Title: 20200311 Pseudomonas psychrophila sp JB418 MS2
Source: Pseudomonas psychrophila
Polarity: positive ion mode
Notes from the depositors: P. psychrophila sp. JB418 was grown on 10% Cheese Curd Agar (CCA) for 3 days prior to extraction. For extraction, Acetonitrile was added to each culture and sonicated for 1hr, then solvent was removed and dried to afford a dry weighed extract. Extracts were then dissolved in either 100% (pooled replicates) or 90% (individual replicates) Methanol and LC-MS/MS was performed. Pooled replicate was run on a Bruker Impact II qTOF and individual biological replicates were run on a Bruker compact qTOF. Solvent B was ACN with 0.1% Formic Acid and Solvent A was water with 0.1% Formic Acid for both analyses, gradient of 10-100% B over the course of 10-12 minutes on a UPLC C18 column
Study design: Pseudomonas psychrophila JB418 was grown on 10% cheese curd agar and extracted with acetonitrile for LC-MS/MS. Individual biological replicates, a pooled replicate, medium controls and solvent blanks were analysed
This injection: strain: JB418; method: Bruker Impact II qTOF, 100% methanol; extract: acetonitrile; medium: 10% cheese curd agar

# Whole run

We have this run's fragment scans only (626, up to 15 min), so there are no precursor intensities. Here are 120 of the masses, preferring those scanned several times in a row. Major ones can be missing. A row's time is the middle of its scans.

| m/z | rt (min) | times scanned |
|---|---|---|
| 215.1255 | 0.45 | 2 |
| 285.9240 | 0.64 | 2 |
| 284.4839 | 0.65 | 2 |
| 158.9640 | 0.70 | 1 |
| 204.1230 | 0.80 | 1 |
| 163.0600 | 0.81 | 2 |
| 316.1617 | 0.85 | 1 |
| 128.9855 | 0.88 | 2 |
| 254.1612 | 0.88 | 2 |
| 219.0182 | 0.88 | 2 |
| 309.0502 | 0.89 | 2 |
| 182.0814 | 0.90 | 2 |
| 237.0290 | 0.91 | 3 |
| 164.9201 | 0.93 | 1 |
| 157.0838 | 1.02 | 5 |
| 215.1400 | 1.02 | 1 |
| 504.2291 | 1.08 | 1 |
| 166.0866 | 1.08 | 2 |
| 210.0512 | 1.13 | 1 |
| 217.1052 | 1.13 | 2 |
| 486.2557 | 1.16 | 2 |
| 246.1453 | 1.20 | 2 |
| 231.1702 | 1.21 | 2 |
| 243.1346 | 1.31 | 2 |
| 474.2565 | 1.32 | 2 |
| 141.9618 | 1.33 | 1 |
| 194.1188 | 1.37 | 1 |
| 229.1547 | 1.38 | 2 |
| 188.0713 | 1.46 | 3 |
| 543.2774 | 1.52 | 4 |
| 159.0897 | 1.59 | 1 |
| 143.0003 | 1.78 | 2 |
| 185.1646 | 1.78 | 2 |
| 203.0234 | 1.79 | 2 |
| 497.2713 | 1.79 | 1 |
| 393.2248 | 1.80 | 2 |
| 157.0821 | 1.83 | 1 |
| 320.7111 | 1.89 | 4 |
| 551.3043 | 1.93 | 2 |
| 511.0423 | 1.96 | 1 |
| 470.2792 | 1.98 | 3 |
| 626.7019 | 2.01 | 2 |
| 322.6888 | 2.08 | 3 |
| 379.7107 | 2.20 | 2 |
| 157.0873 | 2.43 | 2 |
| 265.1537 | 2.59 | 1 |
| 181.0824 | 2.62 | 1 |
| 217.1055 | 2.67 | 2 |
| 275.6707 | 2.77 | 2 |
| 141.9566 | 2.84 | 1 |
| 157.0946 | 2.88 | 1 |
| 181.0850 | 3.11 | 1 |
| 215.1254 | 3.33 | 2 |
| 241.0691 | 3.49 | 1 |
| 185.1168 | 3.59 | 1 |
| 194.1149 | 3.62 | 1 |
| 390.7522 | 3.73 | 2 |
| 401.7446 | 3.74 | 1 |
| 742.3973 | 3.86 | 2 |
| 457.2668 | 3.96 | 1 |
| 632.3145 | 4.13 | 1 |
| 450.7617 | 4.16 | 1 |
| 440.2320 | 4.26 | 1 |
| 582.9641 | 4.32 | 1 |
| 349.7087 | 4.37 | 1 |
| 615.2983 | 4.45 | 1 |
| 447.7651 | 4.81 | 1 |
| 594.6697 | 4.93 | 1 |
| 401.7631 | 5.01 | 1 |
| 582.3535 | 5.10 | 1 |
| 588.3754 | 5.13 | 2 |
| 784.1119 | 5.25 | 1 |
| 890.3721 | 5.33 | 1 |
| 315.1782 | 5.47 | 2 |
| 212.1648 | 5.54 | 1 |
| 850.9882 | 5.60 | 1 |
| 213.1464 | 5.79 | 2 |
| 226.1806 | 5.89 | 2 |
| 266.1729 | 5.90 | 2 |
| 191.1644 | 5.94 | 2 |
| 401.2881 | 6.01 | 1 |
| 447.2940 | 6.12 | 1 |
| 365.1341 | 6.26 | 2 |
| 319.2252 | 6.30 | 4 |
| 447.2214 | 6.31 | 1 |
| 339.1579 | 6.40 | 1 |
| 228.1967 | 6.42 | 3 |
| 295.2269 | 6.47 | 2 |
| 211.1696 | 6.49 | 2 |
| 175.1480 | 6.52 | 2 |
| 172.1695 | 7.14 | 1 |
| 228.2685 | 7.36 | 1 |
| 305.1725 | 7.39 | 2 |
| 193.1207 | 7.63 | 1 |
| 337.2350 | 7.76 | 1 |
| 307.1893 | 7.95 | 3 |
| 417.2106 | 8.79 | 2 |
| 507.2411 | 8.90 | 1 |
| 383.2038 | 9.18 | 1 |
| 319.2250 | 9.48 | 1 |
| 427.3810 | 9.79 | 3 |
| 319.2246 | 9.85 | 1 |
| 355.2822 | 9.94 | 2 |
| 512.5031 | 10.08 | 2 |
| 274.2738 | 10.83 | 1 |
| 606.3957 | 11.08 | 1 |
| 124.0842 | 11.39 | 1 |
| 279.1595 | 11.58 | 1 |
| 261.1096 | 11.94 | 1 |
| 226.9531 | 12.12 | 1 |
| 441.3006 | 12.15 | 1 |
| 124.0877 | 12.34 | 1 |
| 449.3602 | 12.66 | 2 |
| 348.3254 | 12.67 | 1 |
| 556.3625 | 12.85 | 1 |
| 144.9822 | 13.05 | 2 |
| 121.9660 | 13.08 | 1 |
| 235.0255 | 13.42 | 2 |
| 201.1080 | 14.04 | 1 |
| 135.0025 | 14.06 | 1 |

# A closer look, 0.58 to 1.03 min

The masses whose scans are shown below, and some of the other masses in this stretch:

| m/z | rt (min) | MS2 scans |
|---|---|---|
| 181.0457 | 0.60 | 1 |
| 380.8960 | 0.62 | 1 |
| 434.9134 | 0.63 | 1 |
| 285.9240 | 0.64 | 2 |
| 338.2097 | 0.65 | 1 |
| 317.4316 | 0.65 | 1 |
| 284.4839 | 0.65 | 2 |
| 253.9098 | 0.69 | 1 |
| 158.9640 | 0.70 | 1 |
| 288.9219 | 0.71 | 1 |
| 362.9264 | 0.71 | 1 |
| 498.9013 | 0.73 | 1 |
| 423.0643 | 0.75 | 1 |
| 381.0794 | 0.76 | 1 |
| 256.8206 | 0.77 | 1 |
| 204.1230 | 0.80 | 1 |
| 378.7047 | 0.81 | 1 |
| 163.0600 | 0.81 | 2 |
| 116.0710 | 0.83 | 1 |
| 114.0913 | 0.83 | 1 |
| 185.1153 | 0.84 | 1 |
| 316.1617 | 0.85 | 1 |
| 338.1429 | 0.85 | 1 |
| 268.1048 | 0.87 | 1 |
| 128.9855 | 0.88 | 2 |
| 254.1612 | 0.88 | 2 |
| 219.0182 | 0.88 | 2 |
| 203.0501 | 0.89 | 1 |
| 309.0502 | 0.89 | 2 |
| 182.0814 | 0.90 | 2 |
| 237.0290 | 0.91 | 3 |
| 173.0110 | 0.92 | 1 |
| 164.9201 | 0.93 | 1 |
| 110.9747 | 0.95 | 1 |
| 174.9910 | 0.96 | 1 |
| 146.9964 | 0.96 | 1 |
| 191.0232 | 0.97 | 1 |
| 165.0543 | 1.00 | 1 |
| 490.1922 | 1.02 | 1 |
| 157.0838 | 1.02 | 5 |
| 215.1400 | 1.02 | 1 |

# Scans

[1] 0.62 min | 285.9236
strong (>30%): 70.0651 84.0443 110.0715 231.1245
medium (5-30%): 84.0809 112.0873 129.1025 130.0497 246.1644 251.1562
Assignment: Small ions: 84.0809 C5H10N+, 84.0443 C4H6NO+, 70.0651 C4H8N+. Possible markers: 84.0809 (lysine or pipecolate immonium), 84.0443 (glutamate or glutamine fragment), 70.0651 (proline immonium).

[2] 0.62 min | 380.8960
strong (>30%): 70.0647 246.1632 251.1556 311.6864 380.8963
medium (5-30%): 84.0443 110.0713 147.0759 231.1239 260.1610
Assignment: Small ions: 147.0759 C5H11N2O3+, 84.0443 C4H6NO+, 70.0647 C4H8N+. Possible markers: 84.0443 (glutamate or glutamine fragment), 70.0647 (proline immonium).

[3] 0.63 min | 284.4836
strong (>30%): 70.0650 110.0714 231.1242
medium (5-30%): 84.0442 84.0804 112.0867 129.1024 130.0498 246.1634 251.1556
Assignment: Small ions: 84.0804 C5H10N+, 84.0442 C4H6NO+, 70.0650 C4H8N+. Possible markers: 84.0804 (lysine or pipecolate immonium), 84.0442 (glutamate or glutamine fragment), 70.0650 (proline immonium).

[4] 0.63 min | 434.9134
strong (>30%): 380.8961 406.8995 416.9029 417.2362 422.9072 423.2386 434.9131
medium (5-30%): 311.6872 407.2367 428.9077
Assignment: Mass differences fit H2O to 416.9029.

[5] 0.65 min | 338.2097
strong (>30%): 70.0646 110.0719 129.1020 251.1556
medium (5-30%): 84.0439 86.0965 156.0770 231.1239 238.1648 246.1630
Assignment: Small ions: 86.0965 C5H12N+, 84.0439 C4H6NO+, 70.0646 C4H8N+. Possible markers: 86.0965 (leucine or isoleucine immonium), 84.0439 (glutamate or glutamine fragment), 70.0646 (proline immonium).

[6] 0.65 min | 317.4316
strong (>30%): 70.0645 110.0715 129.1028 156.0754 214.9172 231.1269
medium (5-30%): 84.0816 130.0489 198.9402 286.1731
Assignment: Small ions: 84.0816 C5H10N+, 70.0645 C4H8N+. Possible markers: 84.0816 (lysine or pipecolate immonium), 70.0645 (proline immonium).

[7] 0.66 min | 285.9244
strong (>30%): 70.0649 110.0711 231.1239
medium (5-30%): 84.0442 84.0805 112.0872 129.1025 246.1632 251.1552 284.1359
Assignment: Small ions: 84.0805 C5H10N+, 84.0442 C4H6NO+, 70.0649 C4H8N+. Possible markers: 84.0805 (lysine or pipecolate immonium), 84.0442 (glutamate or glutamine fragment), 70.0649 (proline immonium).

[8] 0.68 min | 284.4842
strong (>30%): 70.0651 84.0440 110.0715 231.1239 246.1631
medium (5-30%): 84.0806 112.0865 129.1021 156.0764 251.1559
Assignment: Small ions: 84.0806 C5H10N+, 84.0440 C4H6NO+, 70.0651 C4H8N+. Possible markers: 84.0806 (lysine or pipecolate immonium), 84.0440 (glutamate or glutamine fragment), 70.0651 (proline immonium).

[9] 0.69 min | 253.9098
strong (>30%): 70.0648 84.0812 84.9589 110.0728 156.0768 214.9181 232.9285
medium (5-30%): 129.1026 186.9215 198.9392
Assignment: Not annotated.

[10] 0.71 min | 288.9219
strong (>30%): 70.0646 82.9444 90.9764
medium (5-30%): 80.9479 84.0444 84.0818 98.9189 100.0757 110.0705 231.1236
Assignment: Small ions: 84.0818 C5H10N+, 84.0444 C4H6NO+, 70.0646 C4H8N+. Possible markers: 84.0818 (lysine or pipecolate immonium), 70.0646 (proline immonium).

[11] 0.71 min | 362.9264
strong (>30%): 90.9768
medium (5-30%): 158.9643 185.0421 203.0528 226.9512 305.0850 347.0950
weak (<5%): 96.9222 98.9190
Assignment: Reads as salt cluster ion.

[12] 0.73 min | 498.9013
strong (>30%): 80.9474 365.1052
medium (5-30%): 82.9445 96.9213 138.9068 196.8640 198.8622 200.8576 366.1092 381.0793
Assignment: Reads as salt cluster ion.

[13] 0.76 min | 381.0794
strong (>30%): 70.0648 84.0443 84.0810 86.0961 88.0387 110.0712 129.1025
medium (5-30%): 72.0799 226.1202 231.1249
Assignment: Small ions: 129.1025 C6H13N2O+, 88.0387 C3H6NO2+, 86.0961 C5H12N+, 84.0810 C5H10N+, 84.0443 C4H6NO+, 72.0799 C4H10N+, 70.0648 C4H8N+. Possible markers: 86.0961 (leucine or isoleucine immonium), 84.0810 (lysine or pipecolate immonium), 84.0443 (glutamate or glutamine fragment). Tentative formulas, best first: C14H17N6O3S2+, score 0.08.

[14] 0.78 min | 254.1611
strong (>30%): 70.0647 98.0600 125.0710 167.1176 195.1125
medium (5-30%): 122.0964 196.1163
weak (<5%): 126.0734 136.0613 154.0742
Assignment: [M+H]+ of C11H19N5O2; a weak lead is Verpacamide A, NC(N)=NCCCC1NC(=O)C2CCCN2C1=O or something close to it. Class: Carboxylic acids and derivatives.
Fragment ions: 195.1125 C10H15N2O2+; 167.1176 C9H15N2O+; 125.0710 C6H9N2O+; 122.0964 C8H12N+; 98.0600 C5H8NO+; 70.0647 C4H8N+

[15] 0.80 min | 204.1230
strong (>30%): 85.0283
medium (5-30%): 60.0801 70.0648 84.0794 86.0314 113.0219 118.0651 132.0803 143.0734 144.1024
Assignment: The ion is C9H18NO4+.
Fragment ions: 144.1024 C7H14NO2+; 132.0803 C9H10N+; 118.0651 C8H8N+; 85.0283 C4H5O2+; 70.0648 C4H8N+; 60.0801 C3H10N+

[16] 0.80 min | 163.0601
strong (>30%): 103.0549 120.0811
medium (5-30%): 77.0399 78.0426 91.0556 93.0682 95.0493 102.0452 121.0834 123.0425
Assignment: Small ions: 103.0549 C8H7+.

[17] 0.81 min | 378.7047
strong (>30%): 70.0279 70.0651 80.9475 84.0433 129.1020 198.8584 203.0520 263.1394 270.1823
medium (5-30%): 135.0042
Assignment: Small ions: 70.0651 C4H8N+, 70.0279 C3H4NO+. Possible markers: 70.0651 (proline immonium).

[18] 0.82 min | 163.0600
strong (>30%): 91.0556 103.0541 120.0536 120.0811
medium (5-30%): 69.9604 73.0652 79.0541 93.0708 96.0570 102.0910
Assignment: Mass differences fit HNCO to 120.0536. Small ions: 93.0708 C7H9+, 73.0652 C4H9O+.

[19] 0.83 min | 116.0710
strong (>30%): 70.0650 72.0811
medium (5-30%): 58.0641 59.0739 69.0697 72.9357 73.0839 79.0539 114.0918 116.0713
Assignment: Tentatively Proline, O=C(O)C1CCCN1 (C5H9NO2, [M+H]+). Class: Carboxylic acids and derivatives.
Ranked candidates for C5H9NO2 [M+H]+: Proline, O=C(O)C1CCCN1 0.64; 2-imino-3-methylbutanoic acid, CC(C)C(=N)C(=O)O 0.04; 2-(prop-1-enylamino)acetic acid, CC=CNCC(=O)O 0.03; not listed 0.29
Fragment ions: 116.0713 C5H10NO2+ precursor; 72.0811 C4H10N+; 70.0650 C4H8N+; 58.0641 C3H8N+

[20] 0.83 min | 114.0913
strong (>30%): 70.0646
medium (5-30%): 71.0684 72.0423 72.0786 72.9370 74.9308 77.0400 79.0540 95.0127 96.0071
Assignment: Likely formula C6H11NO ([M+H]+, ion C6H12NO+).
Ranked candidates for C6H11NO [M+H]+: 2,4,5-trimethyl-2,5-dihydro-1,3-oxazole, CC1=NC(C)OC1C 0.13; not listed 0.87
Fragment ions: 79.0540 C6H7+; 70.0646 C4H8N+

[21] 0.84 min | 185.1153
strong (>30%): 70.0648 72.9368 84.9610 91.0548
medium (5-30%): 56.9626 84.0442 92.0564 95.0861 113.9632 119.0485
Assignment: Unknown.

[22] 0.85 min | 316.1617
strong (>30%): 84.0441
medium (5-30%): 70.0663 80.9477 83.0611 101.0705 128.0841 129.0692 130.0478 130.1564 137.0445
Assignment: Ion formula probably C12H22N5O5+. Class: Carboxylic acids and derivatives.
Ranked candidates for C12H21N5O5 [M+H]+: N2-Acetyl-glutaminyl-glutamamide, CC(=O)NC(CCC(N)=O)C(=O)NC(CCC(N)=O)C(N)=O 0.43; not listed 0.57
Fragment ions: 137.0445 C4H9O5+; 101.0705 C4H9N2O+; 84.0441 C4H6NO+; 83.0611 C4H7N2+

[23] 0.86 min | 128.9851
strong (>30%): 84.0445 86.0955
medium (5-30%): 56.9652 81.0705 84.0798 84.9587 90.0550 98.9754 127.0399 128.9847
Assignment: Mass differences fit CH2O to 98.9754.

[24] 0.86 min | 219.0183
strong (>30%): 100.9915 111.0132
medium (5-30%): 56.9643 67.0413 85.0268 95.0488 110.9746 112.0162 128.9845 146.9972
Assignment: Tentative formulas, best first: C5H7N4O4S+, score 0.75. The first would be C5H6N4O4S as [M+H]+.

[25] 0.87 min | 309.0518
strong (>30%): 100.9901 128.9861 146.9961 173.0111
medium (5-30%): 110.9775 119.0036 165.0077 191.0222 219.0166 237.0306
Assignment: Probably not a sample metabolite as such: calcium adduct ion, CaC9H17O9+.

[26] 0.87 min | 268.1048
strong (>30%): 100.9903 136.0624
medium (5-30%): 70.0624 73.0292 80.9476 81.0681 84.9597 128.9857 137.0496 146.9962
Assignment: Likely formula C10H13N5O4 ([M+H]+, ion C10H14N5O4+). Much of the strong signal is not assigned to this ion.

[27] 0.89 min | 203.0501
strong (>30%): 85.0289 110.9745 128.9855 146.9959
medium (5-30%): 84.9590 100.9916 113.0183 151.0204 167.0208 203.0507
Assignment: Small ions: 85.0289 C4H5O2+.

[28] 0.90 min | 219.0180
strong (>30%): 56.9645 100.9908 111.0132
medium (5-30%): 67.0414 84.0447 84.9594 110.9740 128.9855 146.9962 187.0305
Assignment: Mass differences fit C6H10O5 to 56.9645. Small ions: 84.0447 C4H6NO+.

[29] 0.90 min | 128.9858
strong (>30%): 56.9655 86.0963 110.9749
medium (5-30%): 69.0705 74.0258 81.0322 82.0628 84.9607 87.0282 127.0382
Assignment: Mass differences fit H2O to 110.9749.

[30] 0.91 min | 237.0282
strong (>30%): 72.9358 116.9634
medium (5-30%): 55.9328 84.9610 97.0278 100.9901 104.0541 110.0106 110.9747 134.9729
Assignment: No confident match or formula.

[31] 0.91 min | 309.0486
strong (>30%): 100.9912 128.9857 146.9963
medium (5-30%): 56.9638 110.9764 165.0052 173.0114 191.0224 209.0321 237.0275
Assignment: Probably not a sample metabolite as such: calcium adduct ion, CaC9H17O9+.

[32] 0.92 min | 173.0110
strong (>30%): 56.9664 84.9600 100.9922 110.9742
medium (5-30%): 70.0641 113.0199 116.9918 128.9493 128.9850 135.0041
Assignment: No annotation.

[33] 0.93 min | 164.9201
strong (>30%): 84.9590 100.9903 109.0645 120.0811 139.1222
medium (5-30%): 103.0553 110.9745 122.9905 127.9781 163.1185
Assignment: No annotation.

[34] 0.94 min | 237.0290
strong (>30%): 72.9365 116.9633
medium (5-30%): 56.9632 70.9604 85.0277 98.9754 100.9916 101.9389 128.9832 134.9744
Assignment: Small ions: 85.0277 C4H5O2+.

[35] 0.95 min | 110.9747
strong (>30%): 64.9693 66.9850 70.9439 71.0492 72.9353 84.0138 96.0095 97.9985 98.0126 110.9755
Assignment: Ion formula probably CH3O4S+. Much of the strong signal is not assigned to this ion.

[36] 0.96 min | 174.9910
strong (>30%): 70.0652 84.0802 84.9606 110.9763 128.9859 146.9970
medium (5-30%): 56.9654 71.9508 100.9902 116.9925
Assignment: Mass differences fit CO to 146.9970, CH2O2 to 128.9859, C2H2O3 to 100.9902.

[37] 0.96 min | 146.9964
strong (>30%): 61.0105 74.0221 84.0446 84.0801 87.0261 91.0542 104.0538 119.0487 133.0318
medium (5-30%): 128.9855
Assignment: Mass differences fit H2O to 128.9855.

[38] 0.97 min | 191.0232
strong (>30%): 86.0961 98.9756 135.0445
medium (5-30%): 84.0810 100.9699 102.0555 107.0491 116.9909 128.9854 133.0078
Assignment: Small ions: 102.0555 C4H8NO2+.

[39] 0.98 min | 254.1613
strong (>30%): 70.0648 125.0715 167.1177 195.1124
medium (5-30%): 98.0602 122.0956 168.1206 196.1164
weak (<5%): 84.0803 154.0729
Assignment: [M+H]+ of C11H19N5O2; a weak lead is Verpacamide A, NC(N)=NCCCC1NC(=O)C2CCCN2C1=O or something close to it. Class: Carboxylic acids and derivatives.
Fragment ions: 195.1124 C10H15N2O2+; 167.1177 C9H15N2O+; 154.0729 C5H8N5O+; 125.0715 C6H9N2O+; 122.0956 C8H12N+; 98.0602 C5H8NO+; 84.0803 C5H10N+; 70.0648 C4H8N+

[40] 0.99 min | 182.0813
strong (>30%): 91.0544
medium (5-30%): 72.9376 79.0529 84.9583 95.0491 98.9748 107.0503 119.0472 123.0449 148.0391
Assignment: Likely formula C9H11NO3 ([M+H]+, ion C9H12NO3+).
Ranked candidates for C9H11NO3 [M+H]+: Tyrosine, NC(Cc1ccc(O)cc1)C(=O)O 0.26; not listed 0.74
Fragment ions: 148.0391 C8H6NO2+; 123.0449 C7H7O2+; 95.0491 C6H7O+; 91.0544 C7H7+

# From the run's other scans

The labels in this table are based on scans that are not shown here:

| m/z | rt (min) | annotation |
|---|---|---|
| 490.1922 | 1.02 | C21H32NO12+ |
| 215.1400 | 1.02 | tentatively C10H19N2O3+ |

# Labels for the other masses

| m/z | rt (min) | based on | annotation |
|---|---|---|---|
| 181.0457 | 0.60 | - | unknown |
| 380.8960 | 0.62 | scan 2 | unknown |
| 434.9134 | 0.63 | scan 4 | unknown |
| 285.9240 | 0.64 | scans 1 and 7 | unknown |
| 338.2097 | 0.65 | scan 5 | unknown |
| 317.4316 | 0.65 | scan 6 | unknown |
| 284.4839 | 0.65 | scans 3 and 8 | unknown |
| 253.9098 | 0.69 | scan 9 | unknown |
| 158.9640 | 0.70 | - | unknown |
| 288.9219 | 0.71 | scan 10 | unknown |
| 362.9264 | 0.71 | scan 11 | probably a salt cluster ion |
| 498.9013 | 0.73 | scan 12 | probably a salt cluster ion |
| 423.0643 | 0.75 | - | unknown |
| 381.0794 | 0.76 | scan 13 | unknown |
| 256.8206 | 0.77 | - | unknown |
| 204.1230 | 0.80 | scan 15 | C9H18NO4+ |
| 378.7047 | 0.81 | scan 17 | unknown |
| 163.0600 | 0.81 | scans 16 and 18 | unknown |
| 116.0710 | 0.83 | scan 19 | tentatively Proline, C5H9NO2 [M+H]+ |
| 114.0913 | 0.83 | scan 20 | probably C6H11NO [M+H]+ |
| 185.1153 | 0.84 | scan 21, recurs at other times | unknown (perhaps background, or a peak's tail) |
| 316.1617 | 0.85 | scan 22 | tentatively C12H22N5O5+ |
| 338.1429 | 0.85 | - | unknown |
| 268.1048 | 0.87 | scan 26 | probably C10H13N5O4 [M+H]+ (the spectrum may be mixed) |
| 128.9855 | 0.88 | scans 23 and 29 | unknown |
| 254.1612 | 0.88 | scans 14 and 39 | tentatively Verpacamide A or an isomer, C11H19N5O2 [M+H]+ |
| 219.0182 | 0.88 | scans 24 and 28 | unknown |
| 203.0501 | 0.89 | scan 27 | unknown |
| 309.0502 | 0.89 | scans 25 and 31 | probably a calcium adduct ion |
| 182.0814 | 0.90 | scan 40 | probably C9H11NO3 [M+H]+ |
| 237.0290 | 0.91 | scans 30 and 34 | unknown |
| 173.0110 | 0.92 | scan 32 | unknown |
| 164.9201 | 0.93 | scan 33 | unknown |
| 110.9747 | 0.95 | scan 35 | tentatively CH3O4S+ (the spectrum may be mixed) |
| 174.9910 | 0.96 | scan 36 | unknown |
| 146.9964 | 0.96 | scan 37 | unknown |
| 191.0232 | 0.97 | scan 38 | unknown |
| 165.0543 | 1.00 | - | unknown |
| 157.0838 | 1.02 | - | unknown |